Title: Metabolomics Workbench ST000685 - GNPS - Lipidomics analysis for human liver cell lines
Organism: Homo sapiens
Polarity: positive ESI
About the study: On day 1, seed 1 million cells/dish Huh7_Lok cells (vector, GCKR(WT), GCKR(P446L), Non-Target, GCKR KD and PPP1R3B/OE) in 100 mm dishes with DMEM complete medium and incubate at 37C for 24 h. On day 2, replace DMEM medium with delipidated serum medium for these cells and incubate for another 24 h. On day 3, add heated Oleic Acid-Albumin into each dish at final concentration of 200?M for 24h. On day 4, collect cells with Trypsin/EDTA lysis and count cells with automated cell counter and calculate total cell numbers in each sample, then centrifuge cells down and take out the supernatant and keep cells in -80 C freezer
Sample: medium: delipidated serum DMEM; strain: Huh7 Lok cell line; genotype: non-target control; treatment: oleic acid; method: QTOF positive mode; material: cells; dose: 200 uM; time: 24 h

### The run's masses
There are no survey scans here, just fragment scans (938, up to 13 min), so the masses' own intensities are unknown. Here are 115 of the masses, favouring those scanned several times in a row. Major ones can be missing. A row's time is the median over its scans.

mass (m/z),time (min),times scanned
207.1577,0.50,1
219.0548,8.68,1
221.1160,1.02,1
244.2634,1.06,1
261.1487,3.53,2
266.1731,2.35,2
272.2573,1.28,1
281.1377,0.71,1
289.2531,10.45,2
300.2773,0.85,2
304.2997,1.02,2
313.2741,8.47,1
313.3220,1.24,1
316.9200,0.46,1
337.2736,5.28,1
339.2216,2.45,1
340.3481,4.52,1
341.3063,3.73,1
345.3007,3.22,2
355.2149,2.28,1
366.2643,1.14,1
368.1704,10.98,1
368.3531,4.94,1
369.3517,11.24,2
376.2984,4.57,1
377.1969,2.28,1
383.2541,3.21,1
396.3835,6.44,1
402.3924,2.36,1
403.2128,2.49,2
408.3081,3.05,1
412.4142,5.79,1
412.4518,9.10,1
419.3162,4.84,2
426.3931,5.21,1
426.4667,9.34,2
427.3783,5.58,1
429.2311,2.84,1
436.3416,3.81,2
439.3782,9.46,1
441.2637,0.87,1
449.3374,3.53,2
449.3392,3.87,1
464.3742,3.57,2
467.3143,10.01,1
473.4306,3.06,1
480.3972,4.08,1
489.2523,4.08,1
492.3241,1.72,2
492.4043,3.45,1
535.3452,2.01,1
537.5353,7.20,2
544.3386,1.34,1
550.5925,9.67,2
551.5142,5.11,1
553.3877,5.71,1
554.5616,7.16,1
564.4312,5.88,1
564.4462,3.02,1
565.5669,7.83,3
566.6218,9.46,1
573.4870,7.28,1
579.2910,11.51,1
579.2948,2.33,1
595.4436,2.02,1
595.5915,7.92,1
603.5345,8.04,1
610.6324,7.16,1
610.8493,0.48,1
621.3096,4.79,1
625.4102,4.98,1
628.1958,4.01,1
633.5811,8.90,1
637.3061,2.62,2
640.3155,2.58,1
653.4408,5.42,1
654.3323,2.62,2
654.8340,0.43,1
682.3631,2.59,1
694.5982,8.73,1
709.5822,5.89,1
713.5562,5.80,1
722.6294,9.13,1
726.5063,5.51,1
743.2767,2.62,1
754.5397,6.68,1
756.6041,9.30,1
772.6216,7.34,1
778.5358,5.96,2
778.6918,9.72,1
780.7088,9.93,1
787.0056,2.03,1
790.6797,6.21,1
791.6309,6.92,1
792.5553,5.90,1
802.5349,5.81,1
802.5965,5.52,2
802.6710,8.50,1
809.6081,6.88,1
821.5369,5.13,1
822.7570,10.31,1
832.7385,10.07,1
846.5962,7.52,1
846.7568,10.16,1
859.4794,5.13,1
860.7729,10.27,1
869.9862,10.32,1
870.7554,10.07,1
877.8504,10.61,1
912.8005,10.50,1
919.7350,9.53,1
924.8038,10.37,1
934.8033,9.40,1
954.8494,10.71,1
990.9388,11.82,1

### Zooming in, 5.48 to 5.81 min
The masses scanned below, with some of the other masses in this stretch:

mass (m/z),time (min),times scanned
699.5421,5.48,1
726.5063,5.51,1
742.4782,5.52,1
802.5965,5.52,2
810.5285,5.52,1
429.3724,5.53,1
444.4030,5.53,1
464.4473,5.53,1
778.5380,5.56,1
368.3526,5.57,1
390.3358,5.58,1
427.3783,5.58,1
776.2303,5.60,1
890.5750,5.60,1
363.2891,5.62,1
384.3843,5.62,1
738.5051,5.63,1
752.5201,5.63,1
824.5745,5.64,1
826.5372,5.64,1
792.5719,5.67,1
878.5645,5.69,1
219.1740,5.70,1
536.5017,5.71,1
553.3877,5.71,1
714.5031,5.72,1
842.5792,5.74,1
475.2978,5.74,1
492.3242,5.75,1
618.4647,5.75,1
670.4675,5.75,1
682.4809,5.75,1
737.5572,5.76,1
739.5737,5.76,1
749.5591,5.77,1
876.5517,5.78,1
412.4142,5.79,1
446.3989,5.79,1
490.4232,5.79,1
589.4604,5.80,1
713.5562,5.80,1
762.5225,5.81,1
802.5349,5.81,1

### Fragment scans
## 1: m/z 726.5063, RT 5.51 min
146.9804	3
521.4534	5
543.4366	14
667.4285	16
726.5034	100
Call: [M+Na]+ of PC 30:1, C38H74NO8P.
Peak formulas, by exact mass:
146.9804 C2H5NaO4P+
667.4285 C35H65NaO8P+
726.5034 C38H74NNaO8P+ precursor

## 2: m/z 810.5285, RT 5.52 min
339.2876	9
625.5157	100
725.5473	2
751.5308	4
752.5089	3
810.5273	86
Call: Level 3: PS 38:5 | C44H76NO10P | [M+H]+.
Peak formulas, by exact mass:
339.2876 C21H39O3+
810.5273 C44H77NO10P+ precursor

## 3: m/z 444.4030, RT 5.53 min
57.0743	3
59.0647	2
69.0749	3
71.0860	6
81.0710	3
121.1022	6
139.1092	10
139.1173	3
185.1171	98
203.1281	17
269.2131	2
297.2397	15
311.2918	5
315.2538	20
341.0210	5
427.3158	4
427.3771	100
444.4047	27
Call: Ion C26H54NO4+, likely [M+NH4]+ of C26H50O4; structure open.
Peak formulas, by exact mass:
71.0860 C5H11+
185.1171 C10H17O3+
203.1281 C10H19O4+
311.2918 C20H39O2+
315.2538 C18H35O4+
427.3771 C26H51O4+
444.4047 C26H54NO4+ precursor

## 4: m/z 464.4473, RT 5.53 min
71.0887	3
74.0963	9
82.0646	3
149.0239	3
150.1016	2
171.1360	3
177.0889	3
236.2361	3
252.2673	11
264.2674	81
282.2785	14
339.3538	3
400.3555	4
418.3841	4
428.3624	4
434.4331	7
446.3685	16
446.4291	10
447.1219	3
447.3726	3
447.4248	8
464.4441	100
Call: The fragments point to ceramide: Cer 18:1;O2/12:0, C30H59NO3, [M+H-H2O]+.
Peak formulas, by exact mass:
74.0963 C4H12N+
82.0646 C5H8N+
171.1360 C10H19O2+
252.2673 C17H34N+
264.2674 C18H34N+
282.2785 C18H36NO+
434.4331 C29H56NO+
464.4441 C30H58NO2+ precursor

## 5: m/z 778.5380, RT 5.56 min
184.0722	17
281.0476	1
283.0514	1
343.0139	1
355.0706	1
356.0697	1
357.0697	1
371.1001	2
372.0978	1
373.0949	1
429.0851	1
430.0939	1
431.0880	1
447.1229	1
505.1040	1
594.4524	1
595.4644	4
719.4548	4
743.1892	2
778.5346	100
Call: Ion C44H77NO8P+, likely [M+H]+ of C44H76NO8P; structure open.
Peak formulas, by exact mass:
184.0722 C5H15NO4P+
355.0706 C19H16O5P+
778.5346 C44H77NO8P+ precursor

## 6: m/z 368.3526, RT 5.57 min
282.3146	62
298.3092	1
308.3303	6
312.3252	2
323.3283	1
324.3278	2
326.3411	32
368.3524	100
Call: Composition C23H46NO2+; not identified further.
Peak formulas, by exact mass:
282.3146 C19H40N+
308.3303 C21H42N+
326.3411 C21H44NO+
368.3524 C23H46NO2+ precursor

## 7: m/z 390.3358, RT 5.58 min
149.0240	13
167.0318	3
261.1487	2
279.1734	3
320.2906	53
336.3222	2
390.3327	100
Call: Composition C23H45NNaO2+; not identified further. This ion alone may not settle the call.
Peak formulas, by exact mass:
320.2906 C19H39NNaO+
390.3327 C23H45NNaO2+ precursor

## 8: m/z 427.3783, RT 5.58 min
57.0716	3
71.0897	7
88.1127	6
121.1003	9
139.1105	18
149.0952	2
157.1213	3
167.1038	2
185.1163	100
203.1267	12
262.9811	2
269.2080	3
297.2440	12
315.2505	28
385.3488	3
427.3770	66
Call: Appears at about the same time as scan 3, and together they fit one molecule, C26H50O4, as [M+NH4]+ there and [M+H]+ here. That would make the ion C26H51O4+.
Peak formulas, by exact mass:
121.1003 C9H13+
139.1105 C9H15O+
185.1163 C10H17O3+
203.1267 C10H19O4+
315.2505 C18H35O4+
427.3770 C26H51O4+ precursor

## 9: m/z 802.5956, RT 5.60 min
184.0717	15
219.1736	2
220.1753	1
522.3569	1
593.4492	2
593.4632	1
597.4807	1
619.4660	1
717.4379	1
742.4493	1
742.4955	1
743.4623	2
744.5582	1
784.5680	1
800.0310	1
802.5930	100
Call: Probably PC 36:2;O, C44H84NO9P, as [M+H]+.
Peak formulas, by exact mass:
184.0717 C5H15NO4P+
219.1736 C15H23O+
522.3569 C26H53NO7P+
593.4492 C32H66O7P+
597.4807 C32H70O7P+
619.4660 C34H68O7P+
802.5930 C44H85NO9P+ precursor

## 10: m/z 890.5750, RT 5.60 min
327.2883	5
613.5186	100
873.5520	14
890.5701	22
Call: phosphatidylinositol; PI 37:4; C46H81O13P; [M+NH4]+.
Peak formulas, by exact mass:
327.2883 C20H39O3+
613.5186 C40H69O4+
890.5701 C46H85NO13P+ precursor

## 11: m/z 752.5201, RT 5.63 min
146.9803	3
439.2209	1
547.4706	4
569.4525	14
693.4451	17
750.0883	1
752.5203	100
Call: Ion C40H76NNaO8P+, likely [M+Na]+ of C40H76NO8P; structure open. Class: Glycerophospholipids.
Peak formulas, by exact mass:
146.9803 C2H5NaO4P+
693.4451 C37H67NaO8P+
752.5203 C40H76NNaO8P+ precursor

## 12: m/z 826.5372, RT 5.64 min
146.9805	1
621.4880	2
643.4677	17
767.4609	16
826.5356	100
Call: Ion C46H78NNaO8P+, likely [M+Na]+ of C46H78NO8P; structure open. Class: Glycerophospholipids.
Peak formulas, by exact mass:
146.9805 C2H5NaO4P+
767.4609 C43H69NaO8P+
826.5356 C46H78NNaO8P+ precursor

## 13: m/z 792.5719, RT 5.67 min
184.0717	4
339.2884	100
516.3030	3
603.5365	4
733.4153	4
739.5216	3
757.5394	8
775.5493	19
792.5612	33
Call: Ion C42H83NO10P+, likely [M+NH4]+ of C42H79O10P; structure open. Class: Glycerophospholipids.
Peak formulas, by exact mass:
339.2884 C21H39O3+
757.5394 C42H78O9P+
775.5493 C42H80O10P+

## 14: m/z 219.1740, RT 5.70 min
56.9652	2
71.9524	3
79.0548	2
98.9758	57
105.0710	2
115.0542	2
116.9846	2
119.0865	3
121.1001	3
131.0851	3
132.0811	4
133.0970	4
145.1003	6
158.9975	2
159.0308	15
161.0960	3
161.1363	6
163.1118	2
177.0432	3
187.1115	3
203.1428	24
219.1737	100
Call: Composition C15H23O+; not identified further. A better scan would help confirm this.

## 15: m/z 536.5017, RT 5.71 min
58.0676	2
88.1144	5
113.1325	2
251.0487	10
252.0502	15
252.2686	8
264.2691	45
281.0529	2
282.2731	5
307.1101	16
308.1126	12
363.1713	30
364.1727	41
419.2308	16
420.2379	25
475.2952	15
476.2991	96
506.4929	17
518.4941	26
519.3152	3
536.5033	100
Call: Composition C34H66NO3+; not identified further.

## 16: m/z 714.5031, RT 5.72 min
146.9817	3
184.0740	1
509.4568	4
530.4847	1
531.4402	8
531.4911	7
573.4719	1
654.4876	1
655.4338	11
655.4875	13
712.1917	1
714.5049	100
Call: Tentative composition C37H74NNaO8P+. A better scan would help confirm this.
Peak formulas, by exact mass:
146.9817 C2H5NaO4P+
531.4402 C34H59O4+
714.5049 C37H74NNaO8P+ precursor

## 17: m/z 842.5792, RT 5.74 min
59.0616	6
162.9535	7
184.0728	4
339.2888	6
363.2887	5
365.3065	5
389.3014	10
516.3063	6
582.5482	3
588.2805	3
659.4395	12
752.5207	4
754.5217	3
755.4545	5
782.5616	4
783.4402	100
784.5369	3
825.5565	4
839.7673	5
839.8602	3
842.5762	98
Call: Tentative composition C50H76N5O6+. This ion alone may not settle the call.

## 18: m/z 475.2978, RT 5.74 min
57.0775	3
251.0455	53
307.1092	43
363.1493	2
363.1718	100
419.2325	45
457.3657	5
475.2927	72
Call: Ion C28H44O4P+, likely [M+H]+ of C28H43O4P; structure open. Class: Organic phosphoric acids and derivatives.
Possible structures for C28H43O4P [M+H]+ (probability):
bis(2,4-ditert-butylphenyl) hydrogen phosphate, CC(C)(C)c1ccc(OP(=O)(O)Oc2ccc(C(C)(C)C)cc2C(C)(C)C)c(C(C)(C)C)c1: 0.36
something else: 0.64
Peak formulas, by exact mass:
251.0455 C12H12O4P+
307.1092 C16H20O4P+
363.1718 C20H28O4P+
419.2325 C24H36O4P+
475.2927 C28H44O4P+ precursor

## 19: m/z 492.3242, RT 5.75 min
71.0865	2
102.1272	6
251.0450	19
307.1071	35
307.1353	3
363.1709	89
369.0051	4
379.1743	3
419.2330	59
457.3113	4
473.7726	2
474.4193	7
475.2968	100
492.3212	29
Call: Elutes with scan 18, and together they fit one molecule, C28H43O4P, as [M+H]+ there and [M+NH4]+ here. That would make the ion C28H47NO4P+.
Possible structures for C28H43O4P [M+NH4]+ (probability):
bis(2,4-ditert-butylphenyl) hydrogen phosphate, CC(C)(C)c1ccc(OP(=O)(O)Oc2ccc(C(C)(C)C)cc2C(C)(C)C)c(C(C)(C)C)c1: 0.43
something else: 0.57
Peak formulas, by exact mass:
251.0450 C12H12O4P+
307.1071 C16H20O4P+
363.1709 C20H28O4P+
419.2330 C24H36O4P+
475.2968 C28H44O4P+
492.3212 C28H47NO4P+ precursor

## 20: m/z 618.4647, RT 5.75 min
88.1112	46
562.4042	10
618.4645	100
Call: Tentative composition C32H68NNaO6P+. The selected precursor is its M+2 isotope peak.

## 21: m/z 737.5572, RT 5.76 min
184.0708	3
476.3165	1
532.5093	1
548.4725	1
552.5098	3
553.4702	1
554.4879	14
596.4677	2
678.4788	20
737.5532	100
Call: Ion C40H79N2NaO6P+, likely [M+Na]+ of C40H79N2O6P; structure open.
Peak formulas, by exact mass:
532.5093 C35H66NO2+
678.4788 C37H70NNaO6P+
737.5532 C40H79N2NaO6P+ precursor

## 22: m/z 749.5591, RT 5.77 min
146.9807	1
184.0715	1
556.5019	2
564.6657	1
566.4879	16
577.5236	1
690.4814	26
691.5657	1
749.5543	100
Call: Ion C41H79N2NaO6P+, likely [M+Na]+ of C41H79N2O6P; structure open. Class: Sphingolipids.
Peak formulas, by exact mass:
690.4814 C38H70NNaO6P+
749.5543 C41H79N2NaO6P+ precursor

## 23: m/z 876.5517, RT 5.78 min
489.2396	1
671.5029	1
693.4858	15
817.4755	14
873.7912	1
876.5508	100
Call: Ion C50H80NNaO8P+, likely [M+Na]+ of C50H80NO8P; structure open. Class: Glycerophospholipids.
Peak formulas, by exact mass:
489.2396 C27H38O6P+
817.4755 C47H71NaO8P+
876.5508 C50H80NNaO8P+ precursor

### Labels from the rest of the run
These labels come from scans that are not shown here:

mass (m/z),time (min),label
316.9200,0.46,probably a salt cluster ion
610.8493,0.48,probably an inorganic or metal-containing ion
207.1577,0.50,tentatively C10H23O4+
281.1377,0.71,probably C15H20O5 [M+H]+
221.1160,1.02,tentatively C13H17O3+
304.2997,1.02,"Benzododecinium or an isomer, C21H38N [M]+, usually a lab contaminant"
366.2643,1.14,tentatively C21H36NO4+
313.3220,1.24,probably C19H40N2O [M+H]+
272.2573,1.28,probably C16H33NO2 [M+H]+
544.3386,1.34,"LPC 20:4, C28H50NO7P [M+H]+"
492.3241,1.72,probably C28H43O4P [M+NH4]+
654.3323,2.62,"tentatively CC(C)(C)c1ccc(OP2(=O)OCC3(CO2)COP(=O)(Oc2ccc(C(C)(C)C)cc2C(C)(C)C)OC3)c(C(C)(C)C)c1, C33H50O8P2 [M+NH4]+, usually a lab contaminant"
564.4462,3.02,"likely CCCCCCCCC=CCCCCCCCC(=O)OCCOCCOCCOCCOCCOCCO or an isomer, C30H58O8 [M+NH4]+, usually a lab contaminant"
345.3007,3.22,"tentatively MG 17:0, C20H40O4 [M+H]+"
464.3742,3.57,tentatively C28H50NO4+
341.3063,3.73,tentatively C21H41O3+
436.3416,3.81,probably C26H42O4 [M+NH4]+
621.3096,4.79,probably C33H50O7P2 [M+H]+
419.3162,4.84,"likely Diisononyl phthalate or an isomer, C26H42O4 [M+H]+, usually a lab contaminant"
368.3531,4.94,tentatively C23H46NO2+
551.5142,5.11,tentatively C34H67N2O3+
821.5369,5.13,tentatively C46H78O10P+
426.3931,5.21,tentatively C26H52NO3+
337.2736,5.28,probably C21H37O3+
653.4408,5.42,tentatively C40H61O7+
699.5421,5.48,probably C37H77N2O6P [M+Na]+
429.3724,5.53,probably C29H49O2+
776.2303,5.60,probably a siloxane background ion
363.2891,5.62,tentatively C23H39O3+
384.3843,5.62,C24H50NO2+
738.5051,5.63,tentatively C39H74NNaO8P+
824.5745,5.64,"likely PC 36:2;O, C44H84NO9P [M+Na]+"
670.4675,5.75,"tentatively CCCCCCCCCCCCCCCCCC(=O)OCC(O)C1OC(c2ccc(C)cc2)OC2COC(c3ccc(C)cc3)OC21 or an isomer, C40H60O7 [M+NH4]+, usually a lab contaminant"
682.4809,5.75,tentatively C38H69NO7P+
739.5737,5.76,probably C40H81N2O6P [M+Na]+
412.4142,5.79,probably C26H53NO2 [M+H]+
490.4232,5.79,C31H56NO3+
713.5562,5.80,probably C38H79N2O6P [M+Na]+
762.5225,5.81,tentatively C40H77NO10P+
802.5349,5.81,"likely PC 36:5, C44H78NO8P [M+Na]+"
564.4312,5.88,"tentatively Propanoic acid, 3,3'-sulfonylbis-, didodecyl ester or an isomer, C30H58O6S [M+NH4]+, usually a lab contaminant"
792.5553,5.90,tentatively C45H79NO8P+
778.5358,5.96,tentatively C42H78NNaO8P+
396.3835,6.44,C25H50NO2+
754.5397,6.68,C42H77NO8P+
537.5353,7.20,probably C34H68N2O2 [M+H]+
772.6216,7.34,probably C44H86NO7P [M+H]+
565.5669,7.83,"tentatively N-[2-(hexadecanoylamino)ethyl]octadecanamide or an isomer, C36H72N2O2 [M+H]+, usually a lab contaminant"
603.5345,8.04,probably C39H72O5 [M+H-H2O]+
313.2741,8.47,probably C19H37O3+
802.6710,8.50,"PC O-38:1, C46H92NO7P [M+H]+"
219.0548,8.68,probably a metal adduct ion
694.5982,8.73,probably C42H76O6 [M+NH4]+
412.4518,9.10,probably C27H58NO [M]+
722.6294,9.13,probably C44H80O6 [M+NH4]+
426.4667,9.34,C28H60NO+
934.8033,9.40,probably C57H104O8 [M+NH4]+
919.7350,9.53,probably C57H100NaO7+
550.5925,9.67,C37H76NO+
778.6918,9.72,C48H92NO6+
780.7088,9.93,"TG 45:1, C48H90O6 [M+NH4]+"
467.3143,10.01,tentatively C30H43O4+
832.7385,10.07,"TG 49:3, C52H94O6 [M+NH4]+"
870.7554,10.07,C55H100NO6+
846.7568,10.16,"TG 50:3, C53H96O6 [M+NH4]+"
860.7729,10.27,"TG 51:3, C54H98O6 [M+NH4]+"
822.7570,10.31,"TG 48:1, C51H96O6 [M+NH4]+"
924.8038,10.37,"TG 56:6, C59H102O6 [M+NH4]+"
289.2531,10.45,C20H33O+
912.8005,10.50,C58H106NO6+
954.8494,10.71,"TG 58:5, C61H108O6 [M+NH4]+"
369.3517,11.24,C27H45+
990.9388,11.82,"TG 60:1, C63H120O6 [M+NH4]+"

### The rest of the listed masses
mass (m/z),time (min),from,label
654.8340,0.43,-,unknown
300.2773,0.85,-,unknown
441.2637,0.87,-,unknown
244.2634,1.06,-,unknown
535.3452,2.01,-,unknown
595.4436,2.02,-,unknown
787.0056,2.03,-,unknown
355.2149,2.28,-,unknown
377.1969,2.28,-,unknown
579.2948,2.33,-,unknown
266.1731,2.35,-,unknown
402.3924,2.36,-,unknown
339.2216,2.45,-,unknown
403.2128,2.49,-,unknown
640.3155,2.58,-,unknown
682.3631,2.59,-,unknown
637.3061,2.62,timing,"probably [M+H]+ of the molecule that gives 654.3323 (C33H50O8P2), usually a lab contaminant"
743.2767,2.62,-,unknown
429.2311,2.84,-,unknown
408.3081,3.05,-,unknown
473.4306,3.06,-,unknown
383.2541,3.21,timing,probably [M+K]+ of the molecule that gives 345.3007 (tentatively MG 17:0)
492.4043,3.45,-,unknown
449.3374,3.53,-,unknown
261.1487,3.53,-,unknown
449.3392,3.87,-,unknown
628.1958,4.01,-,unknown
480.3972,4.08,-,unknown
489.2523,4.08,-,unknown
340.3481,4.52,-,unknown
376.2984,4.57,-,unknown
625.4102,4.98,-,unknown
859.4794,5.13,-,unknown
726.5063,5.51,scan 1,"PC 30:1, C38H74NO8P [M+Na]+"
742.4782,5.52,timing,probably [M+K]+ of the molecule that gives 726.5063 (PC 30:1)
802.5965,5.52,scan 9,"likely PC 36:2;O, C44H84NO9P [M+H]+"
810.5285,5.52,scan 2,"PS 38:5, C44H76NO10P [M+H]+"
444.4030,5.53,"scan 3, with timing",probably [M+NH4]+ of the molecule that gives 427.3783 (C26H50O4)
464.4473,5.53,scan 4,"Cer 18:1;O2/12:0, C30H59NO3 [M+H-H2O]+"
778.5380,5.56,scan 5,probably C44H76NO8P [M+H]+
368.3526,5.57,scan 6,C23H46NO2+
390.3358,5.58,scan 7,probably C23H45NNaO2+
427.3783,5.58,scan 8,probably C26H50O4 [M+H]+
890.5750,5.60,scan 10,"PI 37:4, C46H81O13P [M+NH4]+"
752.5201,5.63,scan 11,probably C40H76NO8P [M+Na]+
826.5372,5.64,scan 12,probably C46H78NO8P [M+Na]+
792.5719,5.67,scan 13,probably C42H79O10P [M+NH4]+
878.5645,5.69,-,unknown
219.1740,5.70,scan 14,probably C15H23O+
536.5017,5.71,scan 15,probably C34H66NO3+
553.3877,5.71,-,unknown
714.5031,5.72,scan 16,tentatively C37H74NNaO8P+
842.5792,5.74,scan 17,tentatively C50H76N5O6+
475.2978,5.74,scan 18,probably C28H43O4P [M+H]+
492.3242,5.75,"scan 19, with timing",probably [M+NH4]+ of the molecule that gives 475.2978 (C28H43O4P)
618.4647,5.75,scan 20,perhaps an isotope peak of C32H68NNaO6P+
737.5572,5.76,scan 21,probably C40H79N2O6P [M+Na]+
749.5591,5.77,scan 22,probably C41H79N2O6P [M+Na]+
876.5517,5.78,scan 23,probably C50H80NO8P [M+Na]+
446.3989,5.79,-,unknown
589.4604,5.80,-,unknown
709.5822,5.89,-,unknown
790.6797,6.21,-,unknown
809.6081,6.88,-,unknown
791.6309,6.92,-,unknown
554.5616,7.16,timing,probably [M+NH4]+ of the molecule that gives 537.5353 (C34H68N2O2)
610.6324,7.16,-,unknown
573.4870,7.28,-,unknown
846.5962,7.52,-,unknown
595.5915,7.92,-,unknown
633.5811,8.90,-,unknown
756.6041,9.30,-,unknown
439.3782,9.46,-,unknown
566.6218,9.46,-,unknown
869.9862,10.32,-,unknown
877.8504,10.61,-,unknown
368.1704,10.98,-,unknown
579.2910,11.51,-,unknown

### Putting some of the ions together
- At 2.62 min, 2 masses probably come from one molecule, tentatively CC(C)(C)c1ccc(OP2(=O)OCC3(CO2)COP(=O)(Oc2ccc(C(C)(C)C)cc2C(C)(C)C)OC3)c(C(C)(C)C)c1 (C33H50O8P2), usually a lab contaminant: 654.3323 [M+NH4]+ and 637.3061 [M+H]+.
- At 3.22 min, 2 masses probably come from one molecule, tentatively MG 17:0 (C20H40O4): 345.3007 [M+H]+ and 383.2541 [M+K]+.
- At 5.51 min, 2 masses probably come from one molecule, PC 30:1 (C38H74NO8P): 726.5063 [M+Na]+ and 742.4782 [M+K]+.
- At 5.58 min, 2 masses probably come from one molecule, C26H50O4: 427.3783 [M+H]+ and 444.4030 [M+NH4]+.
- At 5.74 min, 2 masses probably come from one molecule, C28H43O4P: 475.2978 [M+H]+ and 492.3242 [M+NH4]+.
- At 7.20 min, 2 masses probably come from one molecule, C34H68N2O2: 537.5353 [M+H]+ and 554.5616 [M+NH4]+.